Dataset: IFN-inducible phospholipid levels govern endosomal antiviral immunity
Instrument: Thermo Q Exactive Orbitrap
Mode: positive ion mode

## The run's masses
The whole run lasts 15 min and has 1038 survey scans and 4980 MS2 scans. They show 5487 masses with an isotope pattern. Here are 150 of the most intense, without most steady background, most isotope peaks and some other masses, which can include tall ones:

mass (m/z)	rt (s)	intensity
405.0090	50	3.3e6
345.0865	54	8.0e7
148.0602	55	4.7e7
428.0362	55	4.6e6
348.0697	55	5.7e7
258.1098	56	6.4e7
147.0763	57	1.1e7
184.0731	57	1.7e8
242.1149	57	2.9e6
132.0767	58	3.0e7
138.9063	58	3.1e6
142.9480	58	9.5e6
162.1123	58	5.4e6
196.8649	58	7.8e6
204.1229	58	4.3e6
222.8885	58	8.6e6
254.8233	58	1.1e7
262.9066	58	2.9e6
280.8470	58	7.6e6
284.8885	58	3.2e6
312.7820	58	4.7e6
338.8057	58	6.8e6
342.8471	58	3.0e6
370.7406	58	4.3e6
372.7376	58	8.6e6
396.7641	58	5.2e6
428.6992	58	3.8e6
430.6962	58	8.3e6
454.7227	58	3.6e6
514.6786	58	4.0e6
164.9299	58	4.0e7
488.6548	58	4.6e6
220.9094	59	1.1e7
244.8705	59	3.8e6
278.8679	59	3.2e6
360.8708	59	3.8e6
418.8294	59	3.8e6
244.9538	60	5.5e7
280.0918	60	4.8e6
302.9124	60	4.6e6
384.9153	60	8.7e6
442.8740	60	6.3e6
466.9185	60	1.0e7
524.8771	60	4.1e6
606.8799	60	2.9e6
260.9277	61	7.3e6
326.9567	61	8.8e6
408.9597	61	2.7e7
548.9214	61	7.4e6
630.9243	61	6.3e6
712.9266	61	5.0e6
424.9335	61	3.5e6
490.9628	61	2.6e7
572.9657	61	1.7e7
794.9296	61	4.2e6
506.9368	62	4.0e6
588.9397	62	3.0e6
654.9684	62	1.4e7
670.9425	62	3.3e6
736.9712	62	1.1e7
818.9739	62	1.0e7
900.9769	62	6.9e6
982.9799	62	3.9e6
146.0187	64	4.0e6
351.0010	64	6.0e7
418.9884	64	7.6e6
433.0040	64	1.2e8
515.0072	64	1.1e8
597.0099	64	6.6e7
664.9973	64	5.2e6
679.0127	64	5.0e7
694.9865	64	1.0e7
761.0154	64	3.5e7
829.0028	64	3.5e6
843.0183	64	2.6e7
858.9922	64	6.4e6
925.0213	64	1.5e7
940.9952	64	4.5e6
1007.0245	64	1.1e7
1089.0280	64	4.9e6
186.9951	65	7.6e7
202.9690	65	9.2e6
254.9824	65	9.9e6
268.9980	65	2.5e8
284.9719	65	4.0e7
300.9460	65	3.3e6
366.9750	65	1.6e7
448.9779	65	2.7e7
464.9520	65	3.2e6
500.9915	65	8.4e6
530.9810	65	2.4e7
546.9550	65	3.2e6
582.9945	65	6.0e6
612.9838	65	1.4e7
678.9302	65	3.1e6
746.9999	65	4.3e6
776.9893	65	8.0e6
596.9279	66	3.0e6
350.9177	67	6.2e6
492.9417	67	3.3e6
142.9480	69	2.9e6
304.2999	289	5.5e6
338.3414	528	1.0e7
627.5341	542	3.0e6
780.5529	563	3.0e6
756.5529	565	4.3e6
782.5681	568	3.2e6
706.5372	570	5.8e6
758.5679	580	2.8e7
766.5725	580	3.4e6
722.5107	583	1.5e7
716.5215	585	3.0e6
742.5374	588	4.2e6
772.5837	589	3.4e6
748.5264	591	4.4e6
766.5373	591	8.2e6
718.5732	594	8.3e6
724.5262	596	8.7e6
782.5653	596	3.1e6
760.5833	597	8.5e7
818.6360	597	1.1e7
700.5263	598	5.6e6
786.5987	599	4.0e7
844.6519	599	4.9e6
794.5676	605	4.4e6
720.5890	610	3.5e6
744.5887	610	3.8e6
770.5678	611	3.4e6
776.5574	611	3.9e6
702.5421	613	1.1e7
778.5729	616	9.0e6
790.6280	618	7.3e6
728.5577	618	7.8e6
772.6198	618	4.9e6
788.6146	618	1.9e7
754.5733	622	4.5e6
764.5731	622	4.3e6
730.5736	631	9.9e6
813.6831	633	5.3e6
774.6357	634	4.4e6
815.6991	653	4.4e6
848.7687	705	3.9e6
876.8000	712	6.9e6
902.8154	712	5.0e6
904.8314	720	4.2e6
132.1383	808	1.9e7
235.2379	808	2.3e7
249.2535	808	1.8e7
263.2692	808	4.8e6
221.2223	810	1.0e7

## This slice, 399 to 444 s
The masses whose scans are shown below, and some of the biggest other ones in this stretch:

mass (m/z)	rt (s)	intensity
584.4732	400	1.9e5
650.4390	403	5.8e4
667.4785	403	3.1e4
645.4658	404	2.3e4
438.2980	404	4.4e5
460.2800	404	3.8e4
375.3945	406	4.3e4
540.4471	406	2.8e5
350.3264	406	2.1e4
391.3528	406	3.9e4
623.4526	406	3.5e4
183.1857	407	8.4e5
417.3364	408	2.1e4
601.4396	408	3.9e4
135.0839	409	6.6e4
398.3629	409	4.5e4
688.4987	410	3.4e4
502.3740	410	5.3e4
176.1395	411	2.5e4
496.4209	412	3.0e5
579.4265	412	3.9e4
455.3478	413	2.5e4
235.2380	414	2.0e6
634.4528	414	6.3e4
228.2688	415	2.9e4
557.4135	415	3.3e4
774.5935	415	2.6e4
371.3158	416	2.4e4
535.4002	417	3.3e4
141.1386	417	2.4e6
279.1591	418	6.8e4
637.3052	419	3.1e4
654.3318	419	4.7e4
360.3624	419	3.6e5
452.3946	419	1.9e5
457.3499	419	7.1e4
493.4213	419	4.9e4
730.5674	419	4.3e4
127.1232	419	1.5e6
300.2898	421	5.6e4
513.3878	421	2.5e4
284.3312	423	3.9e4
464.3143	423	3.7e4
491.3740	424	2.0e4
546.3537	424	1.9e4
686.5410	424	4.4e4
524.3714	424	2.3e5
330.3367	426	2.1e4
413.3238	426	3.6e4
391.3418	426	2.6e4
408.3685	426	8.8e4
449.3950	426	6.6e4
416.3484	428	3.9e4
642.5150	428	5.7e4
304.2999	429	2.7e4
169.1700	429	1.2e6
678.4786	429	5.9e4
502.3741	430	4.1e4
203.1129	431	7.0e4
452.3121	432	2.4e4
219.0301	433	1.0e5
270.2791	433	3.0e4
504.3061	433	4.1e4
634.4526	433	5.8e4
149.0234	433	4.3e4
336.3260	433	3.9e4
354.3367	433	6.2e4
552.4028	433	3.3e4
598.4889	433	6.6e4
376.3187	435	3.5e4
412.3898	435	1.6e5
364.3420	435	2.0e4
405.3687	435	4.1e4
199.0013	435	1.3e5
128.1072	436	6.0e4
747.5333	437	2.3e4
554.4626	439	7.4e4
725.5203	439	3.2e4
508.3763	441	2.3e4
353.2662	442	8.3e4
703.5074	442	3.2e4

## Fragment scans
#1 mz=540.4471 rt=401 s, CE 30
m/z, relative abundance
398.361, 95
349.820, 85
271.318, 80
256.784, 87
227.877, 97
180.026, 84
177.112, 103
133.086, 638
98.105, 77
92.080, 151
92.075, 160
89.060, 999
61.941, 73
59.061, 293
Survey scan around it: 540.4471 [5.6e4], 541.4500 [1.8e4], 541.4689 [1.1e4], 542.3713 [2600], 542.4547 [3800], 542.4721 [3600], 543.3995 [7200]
[M+NH4]+ of C28H58O8; a weak lead is CCCCCCCCCCCCCCOCCOCCOCCOCCOCCOCCOCCO or something close to it. (p = 0.53) Likely class: Organooxygen compounds. This scan alone may not settle the call.

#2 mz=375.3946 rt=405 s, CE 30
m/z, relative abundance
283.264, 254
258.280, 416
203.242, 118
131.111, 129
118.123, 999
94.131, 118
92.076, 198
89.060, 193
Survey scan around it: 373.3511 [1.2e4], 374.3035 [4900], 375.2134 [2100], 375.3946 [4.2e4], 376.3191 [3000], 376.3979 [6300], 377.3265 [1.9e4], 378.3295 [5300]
Small ions: 118.123 C6H16NO+, 89.060 C4H9O2+. Possible markers: 89.060 (polyethylene glycol unit).

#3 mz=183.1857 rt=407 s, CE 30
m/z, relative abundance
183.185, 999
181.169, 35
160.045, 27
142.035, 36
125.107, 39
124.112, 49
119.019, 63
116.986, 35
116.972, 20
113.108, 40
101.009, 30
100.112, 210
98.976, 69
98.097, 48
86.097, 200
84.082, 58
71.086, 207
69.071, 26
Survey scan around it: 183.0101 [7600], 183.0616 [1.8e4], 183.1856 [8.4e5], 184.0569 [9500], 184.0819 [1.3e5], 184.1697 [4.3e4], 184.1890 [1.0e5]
Ion C11H23N2+, likely [M+H]+ of C11H22N2; structure open. (p = 0.82).
Peak assignments:
- 183.185 C11H23N2+ precursor
- 125.107 C7H13N2+
- 124.112 C8H14N+
- 113.108 C6H13N2+
- 100.112 C6H14N+
- 98.097 C6H12N+
- 86.097 C5H12N+
- 84.082 C5H10N+
- 71.086 C5H11+
- 69.071 C5H9+

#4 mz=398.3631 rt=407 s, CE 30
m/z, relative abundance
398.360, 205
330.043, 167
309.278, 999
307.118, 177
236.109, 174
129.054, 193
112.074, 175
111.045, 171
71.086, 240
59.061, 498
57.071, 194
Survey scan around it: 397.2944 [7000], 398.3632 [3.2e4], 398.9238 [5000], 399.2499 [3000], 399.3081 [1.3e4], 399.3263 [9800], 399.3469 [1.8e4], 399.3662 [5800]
Best ion formula, uncertain: C24H48NO3+. This scan alone may not settle the call.

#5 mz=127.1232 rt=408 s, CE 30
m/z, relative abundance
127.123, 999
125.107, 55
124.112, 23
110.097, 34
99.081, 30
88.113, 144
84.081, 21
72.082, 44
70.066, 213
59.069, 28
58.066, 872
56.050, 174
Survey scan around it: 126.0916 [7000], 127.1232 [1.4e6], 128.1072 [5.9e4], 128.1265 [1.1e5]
Ion C7H15N2+, likely [M+H]+ of C7H14N2; structure open. (p = 0.71).
Peak assignments:
- 127.123 C7H15N2+ precursor
- 88.113 C5H14N+
- 72.082 C4H10N+
- 70.066 C4H8N+
- 58.066 C3H8N+
- 56.050 C3H6N+

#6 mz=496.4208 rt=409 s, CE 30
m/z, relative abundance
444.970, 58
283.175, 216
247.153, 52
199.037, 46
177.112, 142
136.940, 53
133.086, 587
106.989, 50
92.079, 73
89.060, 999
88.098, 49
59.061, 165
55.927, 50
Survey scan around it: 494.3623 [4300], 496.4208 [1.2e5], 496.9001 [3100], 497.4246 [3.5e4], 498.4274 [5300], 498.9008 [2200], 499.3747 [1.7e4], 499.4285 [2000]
Best ion formula, uncertain: C26H58NO7+. This spectrum alone may not be enough to confirm it. (p = 0.82).
Chance of each structure for C26H54O7 [M+NH4]+:
- 3,6,9,12,15,18-Hexaoxadotriacontan-1-ol, CCCCCCCCCCCCCCOCCOCCOCCOCCOCCOCCO 0.27
- something else 0.73

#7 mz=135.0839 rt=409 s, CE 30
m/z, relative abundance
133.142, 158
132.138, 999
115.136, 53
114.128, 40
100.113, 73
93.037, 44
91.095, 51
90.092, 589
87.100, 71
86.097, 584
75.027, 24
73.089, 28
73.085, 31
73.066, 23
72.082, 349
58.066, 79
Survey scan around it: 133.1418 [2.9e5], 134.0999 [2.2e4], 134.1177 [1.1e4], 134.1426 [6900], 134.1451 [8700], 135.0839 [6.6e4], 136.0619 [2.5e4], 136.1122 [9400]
Small ions: 72.082 C4H10N+.

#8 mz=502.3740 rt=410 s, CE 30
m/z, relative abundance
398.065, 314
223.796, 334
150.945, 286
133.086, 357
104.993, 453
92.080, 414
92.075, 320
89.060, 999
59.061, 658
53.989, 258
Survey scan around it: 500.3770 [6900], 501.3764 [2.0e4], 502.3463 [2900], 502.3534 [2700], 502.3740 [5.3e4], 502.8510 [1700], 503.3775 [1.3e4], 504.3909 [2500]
Best ion formula, uncertain: C27H52NO7+. Much of the strong signal is not assigned to this ion.

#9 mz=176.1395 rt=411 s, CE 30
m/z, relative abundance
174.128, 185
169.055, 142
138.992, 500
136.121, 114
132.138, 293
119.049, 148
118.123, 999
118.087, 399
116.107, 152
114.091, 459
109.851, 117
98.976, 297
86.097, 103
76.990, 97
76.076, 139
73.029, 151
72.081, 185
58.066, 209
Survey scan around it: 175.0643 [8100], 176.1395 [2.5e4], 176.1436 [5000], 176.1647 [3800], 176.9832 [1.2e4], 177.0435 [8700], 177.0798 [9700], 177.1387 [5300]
Small ions: 132.138 C7H18NO+, 118.123 C6H16NO+, 118.087 C5H12NO2+, 116.107 C6H14NO+, 114.091 C6H12NO+, 86.097 C5H12N+, 76.076 C3H10NO+, 73.029 C3H5O2+, 72.081 C4H10N+.

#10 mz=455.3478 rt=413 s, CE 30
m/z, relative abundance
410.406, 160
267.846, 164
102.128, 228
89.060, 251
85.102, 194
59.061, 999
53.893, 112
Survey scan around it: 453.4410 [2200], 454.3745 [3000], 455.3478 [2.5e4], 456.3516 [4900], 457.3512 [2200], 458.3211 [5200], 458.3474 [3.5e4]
Small ions: 102.128 C6H16N+, 89.060 C4H9O2+, 85.102 C6H13+. Possible markers: 89.060 (polyethylene glycol unit).

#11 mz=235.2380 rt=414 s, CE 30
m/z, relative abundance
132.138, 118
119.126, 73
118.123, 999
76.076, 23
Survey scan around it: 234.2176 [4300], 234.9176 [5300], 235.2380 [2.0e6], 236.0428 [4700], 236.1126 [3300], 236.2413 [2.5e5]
Best ion formula, uncertain: C12H31N2O2+. This spectrum alone may not be enough to confirm it. (p = 0.67).
Peak assignments:
- 132.138 C7H18NO+
- 118.123 C6H16NO+

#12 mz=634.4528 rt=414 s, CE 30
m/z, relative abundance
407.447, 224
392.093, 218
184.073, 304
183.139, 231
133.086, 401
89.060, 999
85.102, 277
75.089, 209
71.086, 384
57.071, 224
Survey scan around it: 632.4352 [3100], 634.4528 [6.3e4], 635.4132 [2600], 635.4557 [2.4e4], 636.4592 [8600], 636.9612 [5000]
Small ions: 133.086 C6H13O3+, 89.060 C4H9O2+, 85.102 C6H13+. Possible markers: 133.086 (polyethylene glycol unit), 89.060 (polyethylene glycol unit).

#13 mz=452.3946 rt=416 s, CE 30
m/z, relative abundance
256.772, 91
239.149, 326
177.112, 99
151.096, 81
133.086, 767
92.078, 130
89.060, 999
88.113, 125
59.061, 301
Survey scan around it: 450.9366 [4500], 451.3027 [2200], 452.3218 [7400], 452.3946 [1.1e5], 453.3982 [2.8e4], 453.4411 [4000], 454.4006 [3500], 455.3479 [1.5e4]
[M+NH4]+ of C24H50O6; probably CCCCCCCCCCCCCCOCCOCCOCCOCCOCCO or a near isomer. (p = 0.72). Likely class: Organooxygen compounds.
Peak assignments:
- 239.149 C10H23O6+

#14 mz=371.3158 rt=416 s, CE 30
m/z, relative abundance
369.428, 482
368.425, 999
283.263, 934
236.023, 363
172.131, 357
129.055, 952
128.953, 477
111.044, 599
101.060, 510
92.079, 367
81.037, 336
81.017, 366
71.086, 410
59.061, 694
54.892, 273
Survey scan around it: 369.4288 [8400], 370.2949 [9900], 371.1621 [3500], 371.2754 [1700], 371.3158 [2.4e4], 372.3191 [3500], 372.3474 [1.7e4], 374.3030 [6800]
Composition C22H43O4+; not identified further. This scan alone may not settle the call. Much of the strong signal is not assigned to this ion.

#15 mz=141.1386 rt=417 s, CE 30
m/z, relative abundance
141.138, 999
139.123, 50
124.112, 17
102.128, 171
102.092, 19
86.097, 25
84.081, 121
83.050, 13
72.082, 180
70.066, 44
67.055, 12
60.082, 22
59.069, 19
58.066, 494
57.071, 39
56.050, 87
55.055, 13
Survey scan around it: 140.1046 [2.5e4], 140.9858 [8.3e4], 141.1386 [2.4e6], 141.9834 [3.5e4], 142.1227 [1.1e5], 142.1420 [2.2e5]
Ion C8H17N2+, likely [M+H]+ of C8H16N2; structure open. (p = 0.72).
Peak assignments:
- 141.138 C8H17N2+ precursor
- 102.128 C6H16N+
- 86.097 C5H12N+
- 84.081 C5H10N+
- 72.082 C4H10N+
- 70.066 C4H8N+
- 60.082 C3H10N+
- 58.066 C3H8N+
- 57.071 C4H9+
- 56.050 C3H6N+

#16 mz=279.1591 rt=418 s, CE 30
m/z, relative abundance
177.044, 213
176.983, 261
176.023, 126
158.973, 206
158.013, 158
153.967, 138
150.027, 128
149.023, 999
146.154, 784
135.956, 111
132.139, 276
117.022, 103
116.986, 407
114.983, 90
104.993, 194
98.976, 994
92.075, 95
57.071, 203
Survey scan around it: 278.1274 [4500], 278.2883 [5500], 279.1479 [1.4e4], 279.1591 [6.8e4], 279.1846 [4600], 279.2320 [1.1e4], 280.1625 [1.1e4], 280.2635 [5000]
[M+H]+ of C16H22O4; a weak lead is Dibutyl phthalate, CCCCOC(=O)c1ccccc1C(=O)OCCCC or something close to it. Much of the strong signal is not assigned to this ion.

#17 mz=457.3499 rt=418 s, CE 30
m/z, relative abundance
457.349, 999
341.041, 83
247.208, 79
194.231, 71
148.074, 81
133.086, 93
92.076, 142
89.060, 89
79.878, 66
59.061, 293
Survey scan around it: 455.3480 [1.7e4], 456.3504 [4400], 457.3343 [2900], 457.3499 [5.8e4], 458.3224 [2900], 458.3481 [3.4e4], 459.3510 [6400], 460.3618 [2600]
Appears at about the same time as scan 13, and together they fit one molecule, C24H50O6, as [M+NH4]+ there and [M+Na]+ here. The ion is then C24H50NaO6+.

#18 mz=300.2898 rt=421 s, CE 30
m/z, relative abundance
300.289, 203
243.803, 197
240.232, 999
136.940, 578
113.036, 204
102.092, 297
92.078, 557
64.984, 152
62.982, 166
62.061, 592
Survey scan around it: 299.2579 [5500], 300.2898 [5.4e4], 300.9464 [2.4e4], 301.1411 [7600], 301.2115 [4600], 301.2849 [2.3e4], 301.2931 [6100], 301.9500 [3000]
Fragments are those of a N-acylethanolamine. Mass fits NAE 16:0, C18H37NO2, as [M+H]+.
Peak assignments:
- 300.289 C18H38NO2+ precursor
- 102.092 C5H12NO+
- 62.061 C2H8NO+

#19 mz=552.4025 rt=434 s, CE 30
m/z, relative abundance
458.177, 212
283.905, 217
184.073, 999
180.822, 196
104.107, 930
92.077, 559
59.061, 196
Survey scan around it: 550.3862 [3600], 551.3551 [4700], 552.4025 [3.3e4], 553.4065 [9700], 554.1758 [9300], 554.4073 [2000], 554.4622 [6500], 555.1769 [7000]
Level 3: LPC 20:0 | C28H58NO7P | [M+H]+. Branching and the place of the chain on the backbone are not determined.
Peak assignments:
- 184.073 C5H15NO4P+
- 104.107 C5H14NO+

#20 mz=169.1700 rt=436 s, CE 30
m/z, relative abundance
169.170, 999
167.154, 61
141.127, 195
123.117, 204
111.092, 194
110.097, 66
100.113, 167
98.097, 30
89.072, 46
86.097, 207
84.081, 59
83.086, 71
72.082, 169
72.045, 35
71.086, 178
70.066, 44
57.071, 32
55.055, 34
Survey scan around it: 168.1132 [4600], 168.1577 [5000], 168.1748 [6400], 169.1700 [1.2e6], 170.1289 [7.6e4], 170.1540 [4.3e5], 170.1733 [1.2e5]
Best ion formula, uncertain: C10H21N2+. (p = 0.56).
Peak assignments:
- 169.170 C10H21N2+ precursor
- 123.117 C9H15+
- 111.092 C6H11N2+
- 110.097 C7H12N+
- 100.113 C6H14N+
- 98.097 C6H12N+
- 86.097 C5H12N+
- 84.081 C5H10N+
- 83.086 C6H11+
- 72.082 C4H10N+
- 71.086 C5H11+
- 70.066 C4H8N+
- 57.071 C4H9+
- 55.055 C4H7+

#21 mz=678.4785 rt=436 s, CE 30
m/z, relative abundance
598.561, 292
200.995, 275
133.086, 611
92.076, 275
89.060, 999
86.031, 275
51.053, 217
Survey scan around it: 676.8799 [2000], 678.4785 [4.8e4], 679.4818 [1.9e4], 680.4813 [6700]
Ion C35H68NO11+, likely [M+NH4]+ of C35H64O11; structure open. (p = 0.82).
Peak assignments:
- 133.086 C6H13O3+
- 89.060 C4H9O2+
Chance of each structure for C35H64O11 [M+NH4]+:
- CCCCCCCCCc1ccc(OCCOCCOCCOCCOCCOCCOCCOCCOCCOCCO)cc1 0.46
- CCCCCCCCCc1ccccc1OCCOCCOCCOCCOCCOCCOCCOCCOCCOCCO 0.06
- something else 0.48

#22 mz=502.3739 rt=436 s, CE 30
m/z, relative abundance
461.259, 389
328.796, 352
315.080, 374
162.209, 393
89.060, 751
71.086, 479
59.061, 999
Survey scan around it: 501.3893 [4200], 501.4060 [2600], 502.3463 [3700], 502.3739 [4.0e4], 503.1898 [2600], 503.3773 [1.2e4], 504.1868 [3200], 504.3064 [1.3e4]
Composition C27H52NO7+; not identified further. This scan alone may not settle the call. Much of the strong signal is not assigned to this ion.

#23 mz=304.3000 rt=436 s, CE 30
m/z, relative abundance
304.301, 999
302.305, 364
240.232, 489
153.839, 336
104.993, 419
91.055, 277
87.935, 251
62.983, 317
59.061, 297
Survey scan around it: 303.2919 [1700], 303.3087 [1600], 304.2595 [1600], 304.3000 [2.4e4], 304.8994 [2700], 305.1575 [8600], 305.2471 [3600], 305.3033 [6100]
Composition C21H38N+; not identified further. This scan alone may not settle the call. Much of the strong signal is not assigned to this ion.

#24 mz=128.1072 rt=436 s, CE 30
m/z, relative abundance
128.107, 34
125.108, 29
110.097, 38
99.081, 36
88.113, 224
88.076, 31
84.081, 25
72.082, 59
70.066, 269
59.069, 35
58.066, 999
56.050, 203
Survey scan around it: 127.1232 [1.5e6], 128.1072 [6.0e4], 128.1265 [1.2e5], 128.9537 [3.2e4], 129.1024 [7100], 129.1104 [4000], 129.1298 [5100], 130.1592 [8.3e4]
Ion C7H14NO+, likely [M+H]+ of C7H13NO; structure open. (p = 0.86) The spectrum may be mixed.
Peak assignments:
- 128.107 C7H14NO+ precursor
- 72.082 C4H10N+
- 70.066 C4H8N+
- 58.066 C3H8N+
- 56.050 C3H6N+

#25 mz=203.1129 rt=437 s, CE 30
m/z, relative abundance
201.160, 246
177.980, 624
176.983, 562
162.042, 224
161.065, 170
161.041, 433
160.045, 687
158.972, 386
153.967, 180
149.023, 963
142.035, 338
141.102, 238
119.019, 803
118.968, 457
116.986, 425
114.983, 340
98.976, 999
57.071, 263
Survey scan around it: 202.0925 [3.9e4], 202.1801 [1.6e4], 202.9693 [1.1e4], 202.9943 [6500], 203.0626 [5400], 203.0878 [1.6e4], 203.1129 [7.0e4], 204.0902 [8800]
No annotation.

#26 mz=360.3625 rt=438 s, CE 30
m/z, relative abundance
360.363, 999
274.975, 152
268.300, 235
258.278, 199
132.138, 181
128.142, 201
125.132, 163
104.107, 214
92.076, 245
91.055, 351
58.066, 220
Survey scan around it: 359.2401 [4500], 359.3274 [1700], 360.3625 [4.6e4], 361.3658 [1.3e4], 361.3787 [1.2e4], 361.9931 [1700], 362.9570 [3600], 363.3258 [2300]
[M]+ of C25H46N; probably Cetalkonium, CCCCCCCCCCCCCCCC[N+](C)(C)Cc1ccccc1 or a near isomer.

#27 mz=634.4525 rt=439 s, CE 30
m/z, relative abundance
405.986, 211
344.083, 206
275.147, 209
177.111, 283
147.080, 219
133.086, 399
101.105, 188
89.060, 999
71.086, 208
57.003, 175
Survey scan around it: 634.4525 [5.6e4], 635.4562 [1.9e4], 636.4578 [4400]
Tentatively Nonoxynol-9, CCCCCCCCCc1ccc(OCCOCCOCCOCCOCCOCCOCCOCCOCCO)cc1 (C33H60O10, [M+NH4]+). (p = 0.66). Likely class: Phenol ethers.
Peak assignments:
- 147.080 C10H11O+
- 133.086 C6H13O3+
- 89.060 C4H9O2+
- 71.086 C5H11+
Chance of each structure for C33H60O10 [M+NH4]+:
- Nonoxynol-9, CCCCCCCCCc1ccc(OCCOCCOCCOCCOCCOCCOCCOCCOCCO)cc1 0.66
- something else 0.34

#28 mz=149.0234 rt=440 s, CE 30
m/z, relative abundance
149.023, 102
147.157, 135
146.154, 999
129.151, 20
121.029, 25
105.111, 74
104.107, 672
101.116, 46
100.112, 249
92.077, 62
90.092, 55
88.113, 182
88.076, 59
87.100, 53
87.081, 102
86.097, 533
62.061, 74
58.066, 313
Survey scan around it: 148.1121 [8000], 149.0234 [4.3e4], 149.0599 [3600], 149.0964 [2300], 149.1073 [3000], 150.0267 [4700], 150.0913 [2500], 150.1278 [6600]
Unassigned.

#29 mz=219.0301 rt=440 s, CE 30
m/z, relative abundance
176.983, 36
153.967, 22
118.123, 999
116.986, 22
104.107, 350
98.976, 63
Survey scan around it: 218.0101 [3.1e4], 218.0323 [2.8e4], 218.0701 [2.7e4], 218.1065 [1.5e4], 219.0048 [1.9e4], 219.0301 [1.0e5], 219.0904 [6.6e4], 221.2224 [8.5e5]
Unknown. The spectrum may be mixed.

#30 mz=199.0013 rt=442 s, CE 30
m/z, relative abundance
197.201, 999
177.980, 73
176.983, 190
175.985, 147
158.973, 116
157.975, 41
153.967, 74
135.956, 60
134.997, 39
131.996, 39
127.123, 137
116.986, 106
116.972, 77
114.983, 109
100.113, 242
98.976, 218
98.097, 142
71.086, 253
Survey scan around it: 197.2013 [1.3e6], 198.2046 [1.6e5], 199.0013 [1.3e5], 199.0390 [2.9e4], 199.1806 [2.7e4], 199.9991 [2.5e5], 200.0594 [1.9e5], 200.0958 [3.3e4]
Not annotated. The spectrum may be mixed.

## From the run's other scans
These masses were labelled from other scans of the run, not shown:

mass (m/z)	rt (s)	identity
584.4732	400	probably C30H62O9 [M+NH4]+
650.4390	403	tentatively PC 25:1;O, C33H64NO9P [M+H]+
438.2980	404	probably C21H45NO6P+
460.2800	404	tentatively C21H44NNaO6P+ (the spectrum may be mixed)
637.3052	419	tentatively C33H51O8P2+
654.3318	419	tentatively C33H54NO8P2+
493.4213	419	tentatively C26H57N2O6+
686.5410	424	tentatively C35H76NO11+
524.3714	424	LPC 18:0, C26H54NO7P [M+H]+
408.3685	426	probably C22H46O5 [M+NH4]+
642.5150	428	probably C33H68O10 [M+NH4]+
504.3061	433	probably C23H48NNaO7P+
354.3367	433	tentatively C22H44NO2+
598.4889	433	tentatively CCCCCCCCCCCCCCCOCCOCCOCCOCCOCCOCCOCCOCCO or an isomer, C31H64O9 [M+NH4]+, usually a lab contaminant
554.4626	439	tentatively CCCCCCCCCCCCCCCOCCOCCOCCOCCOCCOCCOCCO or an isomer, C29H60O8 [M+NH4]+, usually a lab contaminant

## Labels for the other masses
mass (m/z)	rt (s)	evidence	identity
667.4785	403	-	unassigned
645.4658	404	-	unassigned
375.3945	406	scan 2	unassigned
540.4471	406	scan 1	tentatively CCCCCCCCCCCCCCOCCOCCOCCOCCOCCOCCOCCO or an isomer, C28H58O8 [M+NH4]+, usually a lab contaminant
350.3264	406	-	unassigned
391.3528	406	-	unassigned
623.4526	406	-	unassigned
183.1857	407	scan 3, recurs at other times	probably C11H22N2 [M+H]+ (perhaps background, or a peak's tail)
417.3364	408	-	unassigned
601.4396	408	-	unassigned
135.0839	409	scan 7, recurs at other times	unassigned (perhaps background, or a peak's tail)
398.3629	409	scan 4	tentatively C24H48NO3+
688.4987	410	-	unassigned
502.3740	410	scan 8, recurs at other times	tentatively C27H52NO7+ (the spectrum may be mixed) (perhaps background, or a peak's tail)
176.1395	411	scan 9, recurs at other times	unassigned (perhaps background, or a peak's tail)
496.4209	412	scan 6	tentatively C26H58NO7+
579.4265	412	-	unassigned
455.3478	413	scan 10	unassigned
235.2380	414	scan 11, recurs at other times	tentatively C12H31N2O2+ (perhaps background, or a peak's tail)
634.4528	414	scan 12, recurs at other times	unassigned (perhaps background, or a peak's tail)
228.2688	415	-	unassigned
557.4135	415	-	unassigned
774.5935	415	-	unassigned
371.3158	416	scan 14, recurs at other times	probably C22H43O4+ (the spectrum may be mixed) (perhaps background, or a peak's tail)
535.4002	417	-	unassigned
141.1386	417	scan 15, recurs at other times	probably C8H16N2 [M+H]+ (perhaps background, or a peak's tail)
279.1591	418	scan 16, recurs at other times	tentatively Dibutyl phthalate or an isomer, C16H22O4 [M+H]+ (the spectrum may be mixed), usually a lab contaminant (perhaps background, or a peak's tail)
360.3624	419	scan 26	likely Cetalkonium or an isomer, C25H46N [M]+, usually a lab contaminant
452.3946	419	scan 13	likely CCCCCCCCCCCCCCOCCOCCOCCOCCOCCO or an isomer, C24H50O6 [M+NH4]+, usually a lab contaminant
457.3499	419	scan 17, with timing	probably [M+Na]+ of the molecule that gives 452.3946 (likely CCCCCCCCCCCCCCOCCOCCOCCOCCOCCO or an isomer), usually a lab contaminant
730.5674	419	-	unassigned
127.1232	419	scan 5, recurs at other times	probably C7H14N2 [M+H]+ (perhaps background, or a peak's tail)
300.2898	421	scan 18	NAE 16:0, C18H37NO2 [M+H]+
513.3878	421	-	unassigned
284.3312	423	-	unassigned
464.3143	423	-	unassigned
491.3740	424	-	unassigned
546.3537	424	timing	probably [M+Na]+ of the molecule that gives 524.3714 (LPC 18:0)
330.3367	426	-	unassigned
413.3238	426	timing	probably [M+Na]+ of the molecule that gives 408.3685 (C22H46O5)
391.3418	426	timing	probably [M+H]+ of the molecule that gives 408.3685 (C22H46O5)
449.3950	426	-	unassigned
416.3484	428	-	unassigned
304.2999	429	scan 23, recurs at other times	probably C21H38N+ (the spectrum may be mixed) (perhaps background, or a peak's tail)
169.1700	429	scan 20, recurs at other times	tentatively C10H21N2+ (perhaps background, or a peak's tail)
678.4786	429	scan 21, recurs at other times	probably C35H64O11 [M+NH4]+ (perhaps background, or a peak's tail)
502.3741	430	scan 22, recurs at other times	probably C27H52NO7+ (the spectrum may be mixed) (perhaps background, or a peak's tail)
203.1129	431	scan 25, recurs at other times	unassigned (perhaps background, or a peak's tail)
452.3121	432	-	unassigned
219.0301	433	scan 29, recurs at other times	unassigned (perhaps background, or a peak's tail)
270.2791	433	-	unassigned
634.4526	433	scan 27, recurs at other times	tentatively Nonoxynol-9, C33H60O10 [M+NH4]+, usually a lab contaminant (perhaps background, or a peak's tail)
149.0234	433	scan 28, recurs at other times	unassigned (perhaps background, or a peak's tail)
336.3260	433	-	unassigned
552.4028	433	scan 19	LPC 20:0, C28H58NO7P [M+H]+
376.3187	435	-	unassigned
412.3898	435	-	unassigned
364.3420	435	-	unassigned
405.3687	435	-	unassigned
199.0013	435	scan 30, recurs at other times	unassigned (perhaps background, or a peak's tail)
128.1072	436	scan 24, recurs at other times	probably C7H13NO [M+H]+ (the spectrum may be mixed) (perhaps background, or a peak's tail)
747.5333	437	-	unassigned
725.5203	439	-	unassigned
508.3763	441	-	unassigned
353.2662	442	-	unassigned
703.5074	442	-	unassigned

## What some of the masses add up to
- At 419 s, 2 masses probably come from one molecule, likely CCCCCCCCCCCCCCOCCOCCOCCOCCOCCO or an isomer (C24H50O6), usually a lab contaminant: 452.3946 [M+NH4]+ and 457.3499 [M+Na]+.
- At 424 s, 2 masses probably come from one molecule, LPC 18:0 (C26H54NO7P): 524.3714 [M+H]+ and 546.3537 [M+Na]+.
- At 426 s, 3 masses probably come from one molecule, C22H46O5: 408.3685 [M+NH4]+, 391.3418 [M+H]+ and 413.3238 [M+Na]+.